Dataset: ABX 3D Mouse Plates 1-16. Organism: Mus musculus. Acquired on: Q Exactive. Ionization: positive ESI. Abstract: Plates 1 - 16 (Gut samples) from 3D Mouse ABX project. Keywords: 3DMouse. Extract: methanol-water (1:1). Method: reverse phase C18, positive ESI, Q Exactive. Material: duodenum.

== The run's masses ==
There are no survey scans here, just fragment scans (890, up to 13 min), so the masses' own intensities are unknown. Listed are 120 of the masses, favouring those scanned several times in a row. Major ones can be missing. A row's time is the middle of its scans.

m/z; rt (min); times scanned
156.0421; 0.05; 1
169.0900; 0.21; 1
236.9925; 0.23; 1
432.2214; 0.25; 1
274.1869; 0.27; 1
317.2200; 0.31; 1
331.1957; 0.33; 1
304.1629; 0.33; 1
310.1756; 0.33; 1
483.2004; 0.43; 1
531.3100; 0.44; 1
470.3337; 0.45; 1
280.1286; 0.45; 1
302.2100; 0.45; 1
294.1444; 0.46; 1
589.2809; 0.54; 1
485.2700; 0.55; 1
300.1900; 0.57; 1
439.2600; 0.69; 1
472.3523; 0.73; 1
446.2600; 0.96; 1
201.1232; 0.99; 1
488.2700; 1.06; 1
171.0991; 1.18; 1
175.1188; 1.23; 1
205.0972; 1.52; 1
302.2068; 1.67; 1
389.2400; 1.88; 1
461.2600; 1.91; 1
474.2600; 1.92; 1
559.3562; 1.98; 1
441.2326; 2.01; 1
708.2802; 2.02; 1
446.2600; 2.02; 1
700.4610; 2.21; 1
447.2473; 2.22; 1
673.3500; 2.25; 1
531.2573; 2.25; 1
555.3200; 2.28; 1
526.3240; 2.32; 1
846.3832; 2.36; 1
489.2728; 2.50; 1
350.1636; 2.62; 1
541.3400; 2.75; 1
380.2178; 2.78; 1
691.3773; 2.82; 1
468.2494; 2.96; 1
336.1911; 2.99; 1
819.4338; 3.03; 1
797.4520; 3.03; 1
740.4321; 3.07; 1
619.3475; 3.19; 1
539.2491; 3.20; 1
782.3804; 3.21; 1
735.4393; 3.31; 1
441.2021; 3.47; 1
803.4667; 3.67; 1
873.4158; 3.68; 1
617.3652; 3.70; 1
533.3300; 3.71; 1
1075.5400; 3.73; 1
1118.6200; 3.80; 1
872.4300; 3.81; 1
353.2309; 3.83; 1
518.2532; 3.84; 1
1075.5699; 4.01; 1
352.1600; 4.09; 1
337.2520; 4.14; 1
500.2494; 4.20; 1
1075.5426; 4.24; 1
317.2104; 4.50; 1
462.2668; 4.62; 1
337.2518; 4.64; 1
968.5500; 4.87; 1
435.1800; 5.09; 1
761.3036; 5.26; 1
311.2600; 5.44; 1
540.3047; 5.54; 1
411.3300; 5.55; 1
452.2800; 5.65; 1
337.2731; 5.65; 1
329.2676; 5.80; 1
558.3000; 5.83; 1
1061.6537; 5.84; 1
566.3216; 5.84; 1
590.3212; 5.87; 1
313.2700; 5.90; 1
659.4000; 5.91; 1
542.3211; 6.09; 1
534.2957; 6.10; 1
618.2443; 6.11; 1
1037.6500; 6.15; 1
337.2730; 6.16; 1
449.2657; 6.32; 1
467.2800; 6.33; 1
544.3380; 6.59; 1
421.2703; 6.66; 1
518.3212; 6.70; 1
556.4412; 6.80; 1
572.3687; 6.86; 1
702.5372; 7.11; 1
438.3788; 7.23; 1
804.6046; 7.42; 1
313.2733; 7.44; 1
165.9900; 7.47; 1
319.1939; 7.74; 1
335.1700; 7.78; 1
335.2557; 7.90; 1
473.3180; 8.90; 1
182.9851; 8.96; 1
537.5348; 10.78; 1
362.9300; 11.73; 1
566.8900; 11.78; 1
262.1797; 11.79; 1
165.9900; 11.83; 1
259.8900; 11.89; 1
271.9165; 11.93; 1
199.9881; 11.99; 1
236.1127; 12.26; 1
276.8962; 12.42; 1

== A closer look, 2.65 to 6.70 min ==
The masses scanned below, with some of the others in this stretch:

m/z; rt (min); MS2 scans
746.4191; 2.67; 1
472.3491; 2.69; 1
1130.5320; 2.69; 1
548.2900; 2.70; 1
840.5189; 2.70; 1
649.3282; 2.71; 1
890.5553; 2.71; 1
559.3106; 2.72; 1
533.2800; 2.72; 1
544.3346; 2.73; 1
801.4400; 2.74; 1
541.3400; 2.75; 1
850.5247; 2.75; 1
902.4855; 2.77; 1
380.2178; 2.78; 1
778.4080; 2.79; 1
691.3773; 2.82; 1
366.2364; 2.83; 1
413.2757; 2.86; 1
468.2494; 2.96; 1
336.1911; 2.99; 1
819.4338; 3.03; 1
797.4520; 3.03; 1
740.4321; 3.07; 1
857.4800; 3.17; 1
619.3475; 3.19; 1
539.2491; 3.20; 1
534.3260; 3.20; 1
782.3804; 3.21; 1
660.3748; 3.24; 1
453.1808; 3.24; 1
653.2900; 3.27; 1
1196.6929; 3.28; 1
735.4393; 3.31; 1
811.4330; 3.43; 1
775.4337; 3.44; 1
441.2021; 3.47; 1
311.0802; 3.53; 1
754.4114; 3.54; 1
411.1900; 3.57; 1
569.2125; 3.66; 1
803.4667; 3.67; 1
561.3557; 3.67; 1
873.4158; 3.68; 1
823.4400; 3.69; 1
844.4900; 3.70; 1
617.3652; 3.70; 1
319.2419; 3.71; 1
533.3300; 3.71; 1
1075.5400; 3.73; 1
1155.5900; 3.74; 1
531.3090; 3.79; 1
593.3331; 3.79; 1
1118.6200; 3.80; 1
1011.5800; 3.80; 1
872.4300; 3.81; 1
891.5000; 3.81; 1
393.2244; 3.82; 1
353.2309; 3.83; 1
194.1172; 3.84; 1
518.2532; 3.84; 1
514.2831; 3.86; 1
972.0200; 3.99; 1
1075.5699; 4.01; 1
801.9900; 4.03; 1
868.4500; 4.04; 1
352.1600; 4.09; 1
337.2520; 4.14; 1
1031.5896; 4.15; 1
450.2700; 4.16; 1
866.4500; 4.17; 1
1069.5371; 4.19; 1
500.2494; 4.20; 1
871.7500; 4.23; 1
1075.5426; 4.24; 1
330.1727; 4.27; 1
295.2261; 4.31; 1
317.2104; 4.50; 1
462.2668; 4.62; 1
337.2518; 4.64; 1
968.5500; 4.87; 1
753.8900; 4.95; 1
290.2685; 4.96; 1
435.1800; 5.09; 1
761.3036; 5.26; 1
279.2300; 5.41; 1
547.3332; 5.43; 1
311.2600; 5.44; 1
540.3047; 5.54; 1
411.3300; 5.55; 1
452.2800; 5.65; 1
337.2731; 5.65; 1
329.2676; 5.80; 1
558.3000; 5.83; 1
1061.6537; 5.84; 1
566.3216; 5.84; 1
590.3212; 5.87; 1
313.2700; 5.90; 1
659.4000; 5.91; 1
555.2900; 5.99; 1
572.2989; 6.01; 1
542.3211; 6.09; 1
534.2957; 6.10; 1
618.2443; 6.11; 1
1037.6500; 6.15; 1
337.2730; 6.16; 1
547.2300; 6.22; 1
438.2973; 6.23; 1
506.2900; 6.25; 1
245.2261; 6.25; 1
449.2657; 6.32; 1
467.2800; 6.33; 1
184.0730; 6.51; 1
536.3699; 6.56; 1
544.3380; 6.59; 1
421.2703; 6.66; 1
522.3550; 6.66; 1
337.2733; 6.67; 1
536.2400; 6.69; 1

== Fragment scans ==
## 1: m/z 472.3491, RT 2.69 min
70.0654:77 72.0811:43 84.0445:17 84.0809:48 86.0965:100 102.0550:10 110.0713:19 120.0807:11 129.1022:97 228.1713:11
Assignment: Tentative composition C23H46N5O5+. Confidence 0.71.
Fragment ions:
70.0654 C4H8N+
72.0811 C4H10N+
84.0445 C4H6NO+
84.0809 C5H10N+
86.0965 C5H12N+
102.0550 C4H8NO2+
110.0713 C5H8N3+
120.0807 C8H10N+
228.1713 C11H22N3O2+

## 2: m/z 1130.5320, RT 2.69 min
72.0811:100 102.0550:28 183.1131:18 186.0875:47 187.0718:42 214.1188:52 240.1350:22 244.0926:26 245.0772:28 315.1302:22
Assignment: By mass alone: 102.0550 C4H8NO2+, 72.0811 C4H10N+.

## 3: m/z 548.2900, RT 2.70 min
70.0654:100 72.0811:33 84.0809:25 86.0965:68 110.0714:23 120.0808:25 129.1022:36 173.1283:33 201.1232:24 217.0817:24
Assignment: Likely formula C23H41N5O10 ([M+H]+, ion C23H42N5O10+). Confidence 0.90.
Fragment ions:
70.0654 C4H8N+
72.0811 C4H10N+
84.0809 C5H10N+
86.0965 C5H12N+
110.0714 C5H8N3+
120.0808 C8H10N+
173.1283 C8H17N2O2+
201.1232 C9H17N2O3+
217.0817 C8H13N2O5+

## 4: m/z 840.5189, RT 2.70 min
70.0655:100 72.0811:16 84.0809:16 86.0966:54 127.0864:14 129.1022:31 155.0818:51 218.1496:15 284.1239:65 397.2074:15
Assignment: Likely formula C39H69N9O11 ([M+H]+, ion C39H70N9O11+). Confidence 0.74.
Fragment ions:
70.0655 C4H8N+
72.0811 C4H10N+
84.0809 C5H10N+
86.0966 C5H12N+
127.0864 C6H11N2O+
155.0818 C7H11N2O2+
218.1496 C9H20N3O3+
284.1239 C12H18N3O5+

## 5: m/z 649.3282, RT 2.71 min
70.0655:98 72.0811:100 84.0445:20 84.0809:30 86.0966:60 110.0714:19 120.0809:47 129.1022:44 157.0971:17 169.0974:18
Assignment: Likely formula C29H44N8O9 ([M+H]+, ion C29H45N8O9+). Confidence 0.82.
Fragment ions:
70.0655 C4H8N+
72.0811 C4H10N+
84.0445 C4H6NO+
84.0809 C5H10N+
86.0966 C5H12N+
110.0714 C5H8N3+
120.0809 C8H10N+
157.0971 C7H13N2O2+
169.0974 C8H13N2O2+

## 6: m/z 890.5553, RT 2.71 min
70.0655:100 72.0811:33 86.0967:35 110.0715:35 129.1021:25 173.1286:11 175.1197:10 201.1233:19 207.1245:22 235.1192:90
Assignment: Tentative composition C41H72N13O9+. Confidence 0.81.
Fragment ions:
70.0655 C4H8N+
72.0811 C4H10N+
86.0967 C5H12N+
110.0715 C5H8N3+
173.1286 C8H17N2O2+
175.1197 C6H15N4O2+
201.1233 C9H17N2O3+
207.1245 C10H15N4O+
235.1192 C11H15N4O2+

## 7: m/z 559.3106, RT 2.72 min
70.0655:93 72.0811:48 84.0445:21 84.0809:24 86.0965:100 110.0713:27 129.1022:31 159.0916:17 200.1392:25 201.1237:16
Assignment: Tentative composition C24H43N6O9+. Another ion of the same compound would help confirm this. Confidence 0.72.
Fragment ions:
70.0655 C4H8N+
72.0811 C4H10N+
84.0445 C4H6NO+
84.0809 C5H10N+
86.0965 C5H12N+
110.0713 C5H8N3+
159.0916 C10H11N2+
200.1392 C9H18N3O2+
201.1237 C9H17N2O3+

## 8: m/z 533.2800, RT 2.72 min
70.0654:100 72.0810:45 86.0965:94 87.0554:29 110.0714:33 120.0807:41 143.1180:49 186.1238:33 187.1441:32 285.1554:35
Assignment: By mass alone: 143.1180 C7H15N2O+, 120.0807 C8H10N+, 110.0714 C5H8N3+, 87.0554 C3H7N2O+, 86.0965 C5H12N+, 72.0810 C4H10N+, 70.0654 C4H8N+. Often a marker: 120.0807 (phenylalanine immonium), 110.0714 (histidine immonium), 86.0965 (leucine or isoleucine immonium); isomers are possible.

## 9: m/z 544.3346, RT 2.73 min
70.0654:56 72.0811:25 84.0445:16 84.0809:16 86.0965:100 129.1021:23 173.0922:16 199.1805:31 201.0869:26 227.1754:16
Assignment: Likely formula C25H45N5O8 ([M+H]+, ion C25H46N5O8+). Confidence 0.89.
Fragment ions:
70.0654 C4H8N+
72.0811 C4H10N+
84.0445 C4H6NO+
84.0809 C5H10N+
86.0965 C5H12N+
173.0922 C7H13N2O3+
199.1805 C11H23N2O+
201.0869 C8H13N2O4+
227.1754 C12H23N2O2+

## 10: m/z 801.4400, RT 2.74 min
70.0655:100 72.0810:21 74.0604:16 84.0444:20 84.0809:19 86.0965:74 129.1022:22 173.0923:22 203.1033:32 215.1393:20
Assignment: By mass alone: 173.0923 C7H13N2O3+, 86.0965 C5H12N+, 84.0809 C5H10N+, 84.0444 C4H6NO+, 74.0604 C3H8NO+, 72.0810 C4H10N+, 70.0655 C4H8N+. Often a marker: 86.0965 (leucine or isoleucine immonium), 84.0809 (lysine or pipecolate immonium), 84.0444 (glutamate or glutamine fragment); isomers are possible.

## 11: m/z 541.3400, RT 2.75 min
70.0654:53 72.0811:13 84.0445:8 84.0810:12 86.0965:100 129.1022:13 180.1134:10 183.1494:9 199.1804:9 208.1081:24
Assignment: Tentative composition C30H45N4O5+. A better scan would help confirm this. Confidence 0.64.
Fragment ions:
70.0654 C4H8N+
72.0811 C4H10N+
84.0445 C4H6NO+
84.0810 C5H10N+
86.0965 C5H12N+
180.1134 C9H14N3O+
183.1494 C10H19N2O+
199.1804 C11H23N2O+
208.1081 C10H14N3O2+

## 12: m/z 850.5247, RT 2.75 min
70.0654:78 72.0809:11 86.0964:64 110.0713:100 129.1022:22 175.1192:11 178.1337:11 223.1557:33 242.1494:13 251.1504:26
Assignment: By mass alone: 110.0713 C5H8N3+, 86.0964 C5H12N+, 72.0809 C4H10N+, 70.0654 C4H8N+. Often a marker: 110.0713 (histidine immonium), 86.0964 (leucine or isoleucine immonium), 70.0654 (proline immonium); isomers are possible.

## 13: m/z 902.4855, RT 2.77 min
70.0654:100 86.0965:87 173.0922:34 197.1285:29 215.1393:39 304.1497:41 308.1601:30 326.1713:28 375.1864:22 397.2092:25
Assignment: Tentative composition C39H68N9O15+. Confidence 0.66.
Fragment ions:
70.0654 C4H8N+
86.0965 C5H12N+
173.0922 C7H13N2O3+
197.1285 C10H17N2O2+
215.1393 C10H19N2O3+
304.1497 C12H22N3O6+
308.1601 C15H22N3O4+

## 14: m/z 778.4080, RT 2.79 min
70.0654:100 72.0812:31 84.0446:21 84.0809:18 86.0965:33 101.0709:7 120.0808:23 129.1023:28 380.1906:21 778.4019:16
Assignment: By mass alone: 120.0808 C8H10N+, 101.0709 C4H9N2O+, 86.0965 C5H12N+, 84.0809 C5H10N+, 84.0446 C4H6NO+, 72.0812 C4H10N+, 70.0654 C4H8N+. Often a marker: 120.0808 (phenylalanine immonium), 86.0965 (leucine or isoleucine immonium), 84.0809 (lysine or pipecolate immonium); isomers are possible.

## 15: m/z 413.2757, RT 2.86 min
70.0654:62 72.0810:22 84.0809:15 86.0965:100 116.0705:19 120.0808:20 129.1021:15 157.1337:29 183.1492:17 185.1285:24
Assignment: Likely formula C20H36N4O5 ([M+H]+, ion C20H37N4O5+). Confidence 0.96. Class: Polypeptides.
Fragment ions:
70.0654 C4H8N+
72.0810 C4H10N+
84.0809 C5H10N+
86.0965 C5H12N+
116.0705 C5H10NO2+
120.0808 C8H10N+
157.1337 C8H17N2O+
183.1492 C10H19N2O+
185.1285 C9H17N2O2+

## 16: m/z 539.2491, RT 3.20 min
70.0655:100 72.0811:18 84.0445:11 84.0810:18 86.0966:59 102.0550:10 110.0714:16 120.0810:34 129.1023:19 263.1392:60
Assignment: Tentative composition C26H36N4NaO7+. Another ion of the same compound would help confirm this. Confidence 0.81.
Fragment ions:
70.0655 C4H8N+
72.0811 C4H10N+
84.0445 C4H6NO+
84.0810 C5H10N+
86.0966 C5H12N+
102.0550 C4H8NO2+
110.0714 C5H8N3+
120.0810 C8H10N+
263.1392 C14H19N2O3+

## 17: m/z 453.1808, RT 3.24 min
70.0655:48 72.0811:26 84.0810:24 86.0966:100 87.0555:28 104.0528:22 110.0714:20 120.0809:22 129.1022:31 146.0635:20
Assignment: By mass alone: 120.0809 C8H10N+, 110.0714 C5H8N3+, 87.0555 C3H7N2O+, 86.0966 C5H12N+, 84.0810 C5H10N+, 72.0811 C4H10N+, 70.0655 C4H8N+. Often a marker: 120.0809 (phenylalanine immonium), 110.0714 (histidine immonium), 86.0966 (leucine or isoleucine immonium); isomers are possible.

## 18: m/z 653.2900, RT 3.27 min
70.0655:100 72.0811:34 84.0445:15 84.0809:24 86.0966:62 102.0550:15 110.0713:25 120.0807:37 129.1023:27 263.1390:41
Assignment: By mass alone: 120.0807 C8H10N+, 110.0713 C5H8N3+, 102.0550 C4H8NO2+, 86.0966 C5H12N+, 84.0809 C5H10N+, 84.0445 C4H6NO+, 72.0811 C4H10N+, 70.0655 C4H8N+. Often a marker: 120.0807 (phenylalanine immonium), 110.0713 (histidine immonium), 86.0966 (leucine or isoleucine immonium); isomers are possible.

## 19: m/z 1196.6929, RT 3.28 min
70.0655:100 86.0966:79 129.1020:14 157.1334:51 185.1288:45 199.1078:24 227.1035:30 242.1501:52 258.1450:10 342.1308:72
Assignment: By mass alone: 157.1334 C8H17N2O+, 86.0966 C5H12N+, 70.0655 C4H8N+. Often a marker: 86.0966 (leucine or isoleucine immonium), 70.0655 (proline immonium); isomers are possible.

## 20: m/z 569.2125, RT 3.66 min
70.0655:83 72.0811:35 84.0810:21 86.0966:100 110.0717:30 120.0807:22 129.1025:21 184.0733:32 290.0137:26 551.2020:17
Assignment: Losses from the precursor: H2O to 551.2020. By mass alone: 120.0807 C8H10N+, 110.0717 C5H8N3+, 86.0966 C5H12N+, 84.0810 C5H10N+, 72.0811 C4H10N+, 70.0655 C4H8N+. Often a marker: 120.0807 (phenylalanine immonium), 110.0717 (histidine immonium), 84.0810 (lysine or pipecolate immonium); isomers are possible.

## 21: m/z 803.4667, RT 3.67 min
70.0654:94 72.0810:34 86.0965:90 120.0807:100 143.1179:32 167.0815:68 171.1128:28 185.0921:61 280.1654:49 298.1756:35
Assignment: Tentative composition C39H63N8O10+. Confidence 0.59.
Fragment ions:
70.0654 C4H8N+
72.0810 C4H10N+
86.0965 C5H12N+
120.0807 C8H10N+
143.1179 C7H15N2O+
167.0815 C8H11N2O2+
171.1128 C8H15N2O2+
185.0921 C8H13N2O3+
280.1654 C14H22N3O3+
298.1756 C14H24N3O4+

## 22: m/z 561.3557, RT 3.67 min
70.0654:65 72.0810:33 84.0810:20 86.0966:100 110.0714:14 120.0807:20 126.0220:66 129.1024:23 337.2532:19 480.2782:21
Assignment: Tentative composition C28H53N2O7S+. Confidence 0.68. Class: Steroids and steroid derivatives.
Fragment ions:
70.0654 C4H8N+
72.0810 C4H10N+
84.0810 C5H10N+
86.0966 C5H12N+
120.0807 C8H10N+
126.0220 C2H8NO3S+
337.2532 C16H37N2O3S+
480.2782 C26H42NO5S+
Structure candidates for C28H49NO7S [M+NH4]+, most likely first:
CCC1C(O)C2C3CCC(C(C)CCC(=O)NCCS(=O)(=O)O)C3(C)CC(O)C2C2(C)CCC(O)CC12 10%
COC1(OC)CCC2(C)C(CC(O)C3C2CCC2(C)C(C(C)CCC(=O)NCCS(=O)(=O)O)CCC32)C1 (in silico) 6%
not listed 84%

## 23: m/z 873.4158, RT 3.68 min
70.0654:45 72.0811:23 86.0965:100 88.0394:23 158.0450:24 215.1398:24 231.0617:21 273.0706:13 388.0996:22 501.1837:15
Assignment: By mass alone: 158.0450 C6H8NO4+, 88.0394 C3H6NO2+, 86.0965 C5H12N+, 72.0811 C4H10N+, 70.0654 C4H8N+. Often a marker: 86.0965 (leucine or isoleucine immonium), 70.0654 (proline immonium); isomers are possible.

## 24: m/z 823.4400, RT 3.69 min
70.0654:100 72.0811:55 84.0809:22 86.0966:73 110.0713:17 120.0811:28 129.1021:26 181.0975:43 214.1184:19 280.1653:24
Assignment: By mass alone: 120.0811 C8H10N+, 110.0713 C5H8N3+, 86.0966 C5H12N+, 84.0809 C5H10N+, 72.0811 C4H10N+, 70.0654 C4H8N+. Often a marker: 120.0811 (phenylalanine immonium), 110.0713 (histidine immonium), 86.0966 (leucine or isoleucine immonium); isomers are possible.

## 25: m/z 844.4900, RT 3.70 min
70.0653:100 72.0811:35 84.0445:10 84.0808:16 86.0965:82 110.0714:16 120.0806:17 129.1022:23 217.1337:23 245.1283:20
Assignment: Likely formula C41H65N9O10 ([M+H]+, ion C41H66N9O10+). Confidence 0.89. Class: Polypeptides.
Fragment ions:
70.0653 C4H8N+
72.0811 C4H10N+
84.0445 C4H6NO+
84.0808 C5H10N+
86.0965 C5H12N+
110.0714 C5H8N3+
120.0806 C8H10N+
217.1337 C13H17N2O+
245.1283 C14H17N2O2+

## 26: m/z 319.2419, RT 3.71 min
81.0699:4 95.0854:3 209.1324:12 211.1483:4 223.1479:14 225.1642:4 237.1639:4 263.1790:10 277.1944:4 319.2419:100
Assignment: Tentative composition C24H31+. The call may need more than this one scan. Confidence 0.69.
Fragment ions:
81.0699 C6H9+
95.0854 C7H11+
209.1324 C16H17+
211.1483 C16H19+
223.1479 C17H19+ (C7H12 lost)
225.1642 C17H21+ (C7H10 lost)
237.1639 C18H21+ (C6H10 lost)
263.1790 C20H23+ (C4H8 lost)
277.1944 C21H25+ (C3H6 lost)
319.2419 C24H31+ precursor

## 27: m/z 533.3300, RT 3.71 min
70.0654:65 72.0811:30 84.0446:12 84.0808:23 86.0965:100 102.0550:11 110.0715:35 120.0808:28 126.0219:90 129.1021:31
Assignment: By mass alone: 120.0808 C8H10N+, 110.0715 C5H8N3+, 102.0550 C4H8NO2+, 86.0965 C5H12N+, 84.0808 C5H10N+, 84.0446 C4H6NO+, 72.0811 C4H10N+, 70.0654 C4H8N+. Often a marker: 120.0808 (phenylalanine immonium), 110.0715 (histidine immonium), 86.0965 (leucine or isoleucine immonium); isomers are possible.

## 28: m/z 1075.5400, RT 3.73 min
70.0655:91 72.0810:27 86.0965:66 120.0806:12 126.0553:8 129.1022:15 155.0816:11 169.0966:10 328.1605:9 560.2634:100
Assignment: By mass alone: 155.0816 C7H11N2O2+, 126.0553 C6H8NO2+, 120.0806 C8H10N+, 86.0965 C5H12N+, 72.0810 C4H10N+, 70.0655 C4H8N+. Often a marker: 86.0965 (leucine or isoleucine immonium), 70.0655 (proline immonium); isomers are possible.

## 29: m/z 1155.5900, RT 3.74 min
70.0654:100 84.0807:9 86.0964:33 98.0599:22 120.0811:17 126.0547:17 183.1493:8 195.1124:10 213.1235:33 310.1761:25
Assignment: By mass alone: 126.0547 C6H8NO2+, 120.0811 C8H10N+, 98.0599 C5H8NO+, 86.0964 C5H12N+, 84.0807 C5H10N+, 70.0654 C4H8N+. Often a marker: 120.0811 (phenylalanine immonium), 86.0964 (leucine or isoleucine immonium), 70.0654 (proline immonium); isomers are possible.

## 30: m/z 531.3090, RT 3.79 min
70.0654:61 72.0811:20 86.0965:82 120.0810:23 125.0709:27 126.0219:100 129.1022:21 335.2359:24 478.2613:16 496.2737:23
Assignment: Likely formula C26H43NO7S ([M+NH4]+, ion C26H47N2O7S+). Confidence 0.89. Class: Steroids and steroid derivatives. A better scan would help confirm this.
Fragment ions:
70.0654 C4H8N+
72.0811 C4H10N+
86.0965 C5H12N+
120.0810 C8H10N+
125.0709 C6H9N2O+
126.0219 C2H8NO3S+
478.2613 C26H40NO5S+ (2 H2O + NH3 lost)
496.2737 C26H42NO6S+ (H2O + NH3 lost)
Structure candidates for C26H43NO7S [M+NH4]+, most likely first:
CC(CCC(=O)NCCS(=O)(=O)O)C1CCC2C3C(=O)C(O)C4CC(O)CCC4(C)C3CCC12C (in silico) 10%
7-oxo-taurodeoxycholate, CC(CCC(=O)NCCS(=O)(=O)O)C1CCC2C3C(=O)CC4CC(O)CCC4(C)C3CC(O)C12C 7%
not listed 83%

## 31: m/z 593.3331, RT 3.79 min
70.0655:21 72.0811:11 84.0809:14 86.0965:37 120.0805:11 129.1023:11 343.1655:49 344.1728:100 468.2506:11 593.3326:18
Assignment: Tentative composition C33H45N4O6+. Confidence 0.84. Class: Tetrapyrroles and derivatives. A better scan would help confirm this.
Fragment ions:
70.0655 C4H8N+
72.0811 C4H10N+
84.0809 C5H10N+
86.0965 C5H12N+
120.0805 C8H10N+
343.1655 C19H23N2O4+
344.1728 C19H24N2O4+•
593.3326 C33H45N4O6+ precursor
Structure candidates for C33H44N4O6 [M+H]+, most likely first:
CCC1=C(C)C(Cc2[nH]c(C=C3N=C(CC4NC(=O)C(C)C4CC)C(C)=C3CCC(=O)O)c(CCC(=O)O)c2C)NC1=O (in silico) 11%
not listed 89%

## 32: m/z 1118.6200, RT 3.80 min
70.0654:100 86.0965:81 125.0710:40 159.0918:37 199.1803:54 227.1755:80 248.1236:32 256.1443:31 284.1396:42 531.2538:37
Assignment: Likely formula C56H83N11O13 ([M+H]+, ion C56H84N11O13+). Confidence 0.72. Class: Polypeptides.
Fragment ions:
70.0654 C4H8N+
86.0965 C5H12N+
125.0710 C6H9N2O+
159.0918 C10H11N2+
199.1803 C11H23N2O+
227.1755 C12H23N2O2+
248.1236 C9H18N3O5+
256.1443 C15H18N3O+
284.1396 C16H18N3O2+
Structure candidates for C56H83N11O13 [M+H]+, most likely first:
CC(C)CC(N)C(=O)NC(CC(C)C)C(=O)NC(C(=O)NC(C(=O)NC(Cc1ccc(O)cc1)C(=O)N1CCCC1C(=O)NC(Cc1c[nH]c2ccccc12)C(=O)NC(C(=O)NC(CCC(N)=O)C(=O)O)C(C)O)C(C)C)C(C)C (in silico) 16%
not listed 84%

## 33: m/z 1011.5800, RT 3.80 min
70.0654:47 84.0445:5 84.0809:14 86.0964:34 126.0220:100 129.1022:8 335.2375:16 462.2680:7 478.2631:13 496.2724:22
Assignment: By mass alone: 86.0964 C5H12N+, 84.0809 C5H10N+, 84.0445 C4H6NO+, 70.0654 C4H8N+. Often a marker: 86.0964 (leucine or isoleucine immonium), 70.0654 (proline immonium); isomers are possible.

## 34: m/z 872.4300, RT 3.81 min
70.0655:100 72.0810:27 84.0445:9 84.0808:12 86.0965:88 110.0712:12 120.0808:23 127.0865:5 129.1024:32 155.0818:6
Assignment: By mass alone: 155.0818 C7H11N2O2+, 127.0865 C6H11N2O+, 120.0808 C8H10N+, 110.0712 C5H8N3+, 86.0965 C5H12N+, 84.0808 C5H10N+, 84.0445 C4H6NO+, 72.0810 C4H10N+, 70.0655 C4H8N+. Often a marker: 120.0808 (phenylalanine immonium), 86.0965 (leucine or isoleucine immonium), 70.0655 (proline immonium); isomers are possible.

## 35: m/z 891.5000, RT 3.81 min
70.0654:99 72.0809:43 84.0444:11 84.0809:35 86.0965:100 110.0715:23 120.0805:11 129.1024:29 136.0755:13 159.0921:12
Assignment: By mass alone: 159.0921 C10H11N2+, 136.0755 C8H10NO+, 120.0805 C8H10N+, 110.0715 C5H8N3+, 86.0965 C5H12N+, 84.0809 C5H10N+, 84.0444 C4H6NO+, 72.0809 C4H10N+, 70.0654 C4H8N+. Often a marker: 110.0715 (histidine immonium), 86.0965 (leucine or isoleucine immonium), 84.0809 (lysine or pipecolate immonium); isomers are possible.

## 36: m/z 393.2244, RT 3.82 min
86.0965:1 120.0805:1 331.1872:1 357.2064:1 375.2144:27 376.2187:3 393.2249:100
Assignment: Likely 6-keto-PGF1a, CCCCCC(O)C=CC1C(O)CC(O)C1CC(=O)CCCCC(=O)O (C20H34O6, [M+Na]+). Confidence 0.71.
Fragment ions:
375.2144 C20H32NaO5+ (H2O lost)
393.2249 C20H34NaO6+ precursor
Structure candidates for C20H34O6 [M+Na]+, most likely first:
6-keto-PGF1a, CCCCCC(O)C=CC1C(O)CC(O)C1CC(=O)CCCCC(=O)O 71%
grayanotoxin III, CC1(O)CC23CC(O)C4(O)C(CC(O)C4(C)C)C(C)(O)C2CCC1C3O 5%
CC1(O)CC23CC1CCC2C(C)(O)C1CC(O)C(C)(C)C1(O)C(O)C3O 4%
Kalmanol, CC1(O)CC2(O)CC(O)C3(O)C(CC(O)C3(C)C)C(C)(O)C3CCC1C32 3%
not listed 17%

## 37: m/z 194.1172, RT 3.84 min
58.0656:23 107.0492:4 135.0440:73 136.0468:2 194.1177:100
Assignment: [M]+ of C11H16NO2; best candidate, uncertain: (4-carboxyphenyl)methyl-trimethylazanium, C[N+](C)(C)Cc1ccc(C(=O)O)cc1. Confidence 0.58.
Fragment ions:
58.0656 C3H8N+
107.0492 C7H7O+ (C4H9NO lost)
135.0440 C8H7O2+ (C3H9N lost)
194.1177 C11H16NO2+ precursor
Structure candidates for C11H16NO2 [M]+, most likely first:
(4-carboxyphenyl)methyl-trimethylazanium, C[N+](C)(C)Cc1ccc(C(=O)O)cc1 58%
(3-carboxyphenyl)methyl-trimethylazanium, C[N+](C)(C)Cc1cccc(C(=O)O)c1 6%
not listed 36%

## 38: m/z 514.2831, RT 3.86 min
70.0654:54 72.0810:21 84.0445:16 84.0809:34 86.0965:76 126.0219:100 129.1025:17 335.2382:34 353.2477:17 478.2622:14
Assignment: Appears at about the same time as scan 30, and the two masses fit one molecule, C26H43NO7S, as [M+NH4]+ there and [M+H]+ here. So this ion is probably C26H44NO7S+.
Fragment ions:
70.0654 C4H8N+
72.0810 C4H10N+
84.0445 C4H6NO+
84.0809 C5H10N+
86.0965 C5H12N+
126.0219 C2H8NO3S+
335.2382 C24H31O+
353.2477 C24H33O2+
478.2622 C26H40NO5S+ (2 H2O lost)
Structure candidates for C26H43NO7S [M+H]+, most likely first:
7-oxo-taurodeoxycholate, CC(CCC(=O)NCCS(=O)(=O)O)C1CCC2C3C(=O)CC4CC(O)CCC4(C)C3CC(O)C12C 18%
CC(CCC(=O)NCCS(=O)(=O)O)C1CCC2C3C(=O)C(O)C4CC(O)CCC4(C)C3CCC12C (in silico) 4%
CC(CCC(=O)NCCS(=O)(=O)O)C1CC(O)C2=C3CCC4CC(O)CCC4(C)C3CC(O)C21C (in silico) 3%
not listed 75%

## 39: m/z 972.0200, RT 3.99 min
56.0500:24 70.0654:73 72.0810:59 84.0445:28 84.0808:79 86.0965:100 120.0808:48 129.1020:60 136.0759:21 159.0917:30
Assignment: By mass alone: 159.0917 C10H11N2+, 136.0759 C8H10NO+, 120.0808 C8H10N+, 86.0965 C5H12N+, 84.0808 C5H10N+, 84.0445 C4H6NO+, 72.0810 C4H10N+, 70.0654 C4H8N+, 56.0500 C3H6N+. Often a marker: 159.0917 (tryptophan immonium), 136.0759 (tyrosine immonium), 120.0808 (phenylalanine immonium); isomers are possible.

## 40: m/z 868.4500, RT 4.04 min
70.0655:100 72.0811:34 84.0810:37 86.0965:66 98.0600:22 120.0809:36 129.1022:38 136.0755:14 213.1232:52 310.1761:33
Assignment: By mass alone: 136.0755 C8H10NO+, 120.0809 C8H10N+, 98.0600 C5H8NO+, 86.0965 C5H12N+, 84.0810 C5H10N+, 72.0811 C4H10N+, 70.0655 C4H8N+. Often a marker: 120.0809 (phenylalanine immonium), 86.0965 (leucine or isoleucine immonium), 84.0810 (lysine or pipecolate immonium); isomers are possible.

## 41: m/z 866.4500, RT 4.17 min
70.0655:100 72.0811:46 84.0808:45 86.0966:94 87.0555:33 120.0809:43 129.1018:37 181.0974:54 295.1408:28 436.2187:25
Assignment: By mass alone: 120.0809 C8H10N+, 87.0555 C3H7N2O+, 86.0966 C5H12N+, 84.0808 C5H10N+, 72.0811 C4H10N+, 70.0655 C4H8N+. Often a marker: 120.0809 (phenylalanine immonium), 86.0966 (leucine or isoleucine immonium), 84.0808 (lysine or pipecolate immonium); isomers are possible.

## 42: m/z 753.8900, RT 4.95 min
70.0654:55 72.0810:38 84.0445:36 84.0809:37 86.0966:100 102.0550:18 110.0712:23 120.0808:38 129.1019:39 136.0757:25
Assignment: By mass alone: 136.0757 C8H10NO+, 120.0808 C8H10N+, 110.0712 C5H8N3+, 102.0550 C4H8NO2+, 86.0966 C5H12N+, 84.0809 C5H10N+, 84.0445 C4H6NO+, 72.0810 C4H10N+, 70.0654 C4H8N+. Often a marker: 136.0757 (tyrosine immonium), 120.0808 (phenylalanine immonium), 110.0712 (histidine immonium); isomers are possible.

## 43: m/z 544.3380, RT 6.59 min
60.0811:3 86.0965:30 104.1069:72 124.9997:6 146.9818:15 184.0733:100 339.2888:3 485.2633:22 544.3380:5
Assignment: Composition C26H52NNaO7P+; not identified further. Confidence 0.95. Class: Glycerophospholipids. Another ion of the same compound would help confirm this.
Fragment ions:
86.0965 C5H12N+
104.1069 C5H14NO+
146.9818 C2H5NaO4P+
485.2633 C23H43NaO7P+ (C3H9N lost)
544.3380 C26H52NNaO7P+ precursor

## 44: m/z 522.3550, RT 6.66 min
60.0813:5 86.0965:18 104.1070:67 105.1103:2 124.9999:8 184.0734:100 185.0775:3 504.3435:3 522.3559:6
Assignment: Level 3: LPC 18:1 | C26H52NO7P | [M+H]+.
Fragment ions:
60.0813 C3H10N+
86.0965 C5H12N+
104.1070 C5H14NO+
124.9999 C2H6O4P+
184.0734 C5H15NO4P+
522.3559 C26H53NO7P+ precursor

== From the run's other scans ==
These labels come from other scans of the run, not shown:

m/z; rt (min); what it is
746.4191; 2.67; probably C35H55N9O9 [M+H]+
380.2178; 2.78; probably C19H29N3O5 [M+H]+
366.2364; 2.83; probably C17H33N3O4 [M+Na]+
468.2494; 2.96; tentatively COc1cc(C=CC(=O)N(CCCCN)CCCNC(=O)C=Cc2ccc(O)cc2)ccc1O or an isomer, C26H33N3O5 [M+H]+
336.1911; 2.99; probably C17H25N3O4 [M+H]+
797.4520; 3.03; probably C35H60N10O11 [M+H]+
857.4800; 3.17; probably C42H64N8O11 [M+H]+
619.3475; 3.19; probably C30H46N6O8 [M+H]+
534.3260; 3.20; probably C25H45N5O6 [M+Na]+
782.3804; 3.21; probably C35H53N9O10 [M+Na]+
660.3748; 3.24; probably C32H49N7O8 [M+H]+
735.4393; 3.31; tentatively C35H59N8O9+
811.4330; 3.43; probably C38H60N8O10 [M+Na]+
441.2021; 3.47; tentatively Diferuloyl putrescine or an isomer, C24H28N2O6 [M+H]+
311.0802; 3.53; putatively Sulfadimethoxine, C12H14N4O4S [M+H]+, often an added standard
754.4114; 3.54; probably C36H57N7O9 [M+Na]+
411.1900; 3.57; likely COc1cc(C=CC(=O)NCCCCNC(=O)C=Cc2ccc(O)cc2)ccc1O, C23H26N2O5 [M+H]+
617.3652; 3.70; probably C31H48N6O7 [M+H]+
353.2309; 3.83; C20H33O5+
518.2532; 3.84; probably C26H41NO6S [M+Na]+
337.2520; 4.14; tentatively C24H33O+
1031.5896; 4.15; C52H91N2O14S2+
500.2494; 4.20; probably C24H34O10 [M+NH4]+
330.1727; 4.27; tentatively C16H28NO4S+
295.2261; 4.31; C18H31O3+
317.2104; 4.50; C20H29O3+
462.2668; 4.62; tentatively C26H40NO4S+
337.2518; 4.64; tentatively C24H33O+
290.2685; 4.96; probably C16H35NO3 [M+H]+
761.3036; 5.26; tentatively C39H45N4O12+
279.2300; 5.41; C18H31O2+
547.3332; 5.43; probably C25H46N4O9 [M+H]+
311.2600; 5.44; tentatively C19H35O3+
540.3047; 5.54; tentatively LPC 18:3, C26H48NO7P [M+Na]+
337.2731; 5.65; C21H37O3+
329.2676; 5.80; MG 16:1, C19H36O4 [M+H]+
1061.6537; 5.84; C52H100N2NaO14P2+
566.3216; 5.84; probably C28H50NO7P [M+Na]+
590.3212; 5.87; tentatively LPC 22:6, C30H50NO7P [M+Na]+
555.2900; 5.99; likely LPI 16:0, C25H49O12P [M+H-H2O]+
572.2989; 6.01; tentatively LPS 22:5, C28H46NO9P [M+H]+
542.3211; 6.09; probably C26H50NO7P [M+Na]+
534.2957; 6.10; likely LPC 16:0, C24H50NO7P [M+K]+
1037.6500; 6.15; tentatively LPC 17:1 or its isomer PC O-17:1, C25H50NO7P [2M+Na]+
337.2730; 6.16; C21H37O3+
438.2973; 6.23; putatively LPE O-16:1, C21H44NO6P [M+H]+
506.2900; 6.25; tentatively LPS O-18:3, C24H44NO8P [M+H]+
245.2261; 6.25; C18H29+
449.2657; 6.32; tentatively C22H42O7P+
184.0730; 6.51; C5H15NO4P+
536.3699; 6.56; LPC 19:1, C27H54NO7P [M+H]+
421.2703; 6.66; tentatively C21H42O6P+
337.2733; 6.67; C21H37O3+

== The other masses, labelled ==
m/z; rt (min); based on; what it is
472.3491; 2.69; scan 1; tentatively C23H46N5O5+
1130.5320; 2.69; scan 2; no label
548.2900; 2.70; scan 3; probably C23H41N5O10 [M+H]+
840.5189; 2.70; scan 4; probably C39H69N9O11 [M+H]+
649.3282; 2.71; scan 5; probably C29H44N8O9 [M+H]+
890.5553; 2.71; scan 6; tentatively C41H72N13O9+
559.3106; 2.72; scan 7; tentatively C24H43N6O9+
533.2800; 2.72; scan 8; no label
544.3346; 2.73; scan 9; probably C25H45N5O8 [M+H]+
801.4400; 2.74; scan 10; no label
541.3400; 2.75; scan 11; tentatively C30H45N4O5+
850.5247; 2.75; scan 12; no label
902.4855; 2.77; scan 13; tentatively C39H68N9O15+
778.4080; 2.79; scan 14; no label
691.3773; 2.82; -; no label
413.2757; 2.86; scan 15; probably C20H36N4O5 [M+H]+
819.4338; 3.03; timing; probably [M+Na]+ of the molecule that gives 797.4520 (C35H60N10O11)
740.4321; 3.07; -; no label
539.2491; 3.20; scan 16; tentatively C26H36N4NaO7+
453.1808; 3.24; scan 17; no label
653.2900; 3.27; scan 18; no label
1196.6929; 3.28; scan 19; no label
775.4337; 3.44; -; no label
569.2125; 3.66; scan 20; no label
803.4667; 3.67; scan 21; tentatively C39H63N8O10+
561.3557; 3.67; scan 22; tentatively C28H53N2O7S+
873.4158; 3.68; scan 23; no label
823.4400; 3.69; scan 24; no label
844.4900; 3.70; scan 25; probably C41H65N9O10 [M+H]+
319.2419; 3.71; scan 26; tentatively C24H31+
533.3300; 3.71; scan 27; no label
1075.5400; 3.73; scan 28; no label
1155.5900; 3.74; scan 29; no label
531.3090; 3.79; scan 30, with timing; probably [M+NH4]+ of the molecule that gives 514.2831 (C26H43NO7S)
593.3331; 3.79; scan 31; tentatively C33H45N4O6+
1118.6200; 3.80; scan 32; probably C56H83N11O13 [M+H]+
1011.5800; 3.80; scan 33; no label
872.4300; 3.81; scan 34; no label
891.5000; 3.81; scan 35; no label
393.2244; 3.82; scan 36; likely 6-keto-PGF1a, C20H34O6 [M+Na]+
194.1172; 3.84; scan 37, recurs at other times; tentatively (4-carboxyphenyl)methyl-trimethylazanium, C11H16NO2 [M]+, usually a lab contaminant (perhaps background, or a peak's tail)
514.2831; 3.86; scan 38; probably C26H43NO7S [M+H]+
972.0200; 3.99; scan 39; no label
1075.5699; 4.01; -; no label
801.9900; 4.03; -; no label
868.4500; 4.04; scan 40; no label
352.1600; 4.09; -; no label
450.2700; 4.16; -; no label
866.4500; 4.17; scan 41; no label
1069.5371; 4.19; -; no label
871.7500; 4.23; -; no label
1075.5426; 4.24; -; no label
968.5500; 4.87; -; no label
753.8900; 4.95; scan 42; no label
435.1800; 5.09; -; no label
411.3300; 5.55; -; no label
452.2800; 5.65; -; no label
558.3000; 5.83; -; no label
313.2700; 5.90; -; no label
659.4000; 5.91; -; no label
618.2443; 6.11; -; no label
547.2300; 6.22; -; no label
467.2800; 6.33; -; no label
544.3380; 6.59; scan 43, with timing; probably [M+Na]+ of the molecule that gives 522.3550 (LPC 18:1)
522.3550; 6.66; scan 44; LPC 18:1, C26H52NO7P [M+H]+
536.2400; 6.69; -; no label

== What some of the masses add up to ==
- At 3.03 min, 2 masses probably come from one molecule, C35H60N10O11: 797.4520 [M+H]+ and 819.4338 [M+Na]+.
- At 3.86 min, 2 masses probably come from one molecule, C26H43NO7S: 514.2831 [M+H]+ and 531.3090 [M+NH4]+.
- At 6.66 min, 2 masses probably come from one molecule, LPC 18:1 (C26H52NO7P): 522.3550 [M+H]+ and 544.3380 [M+Na]+.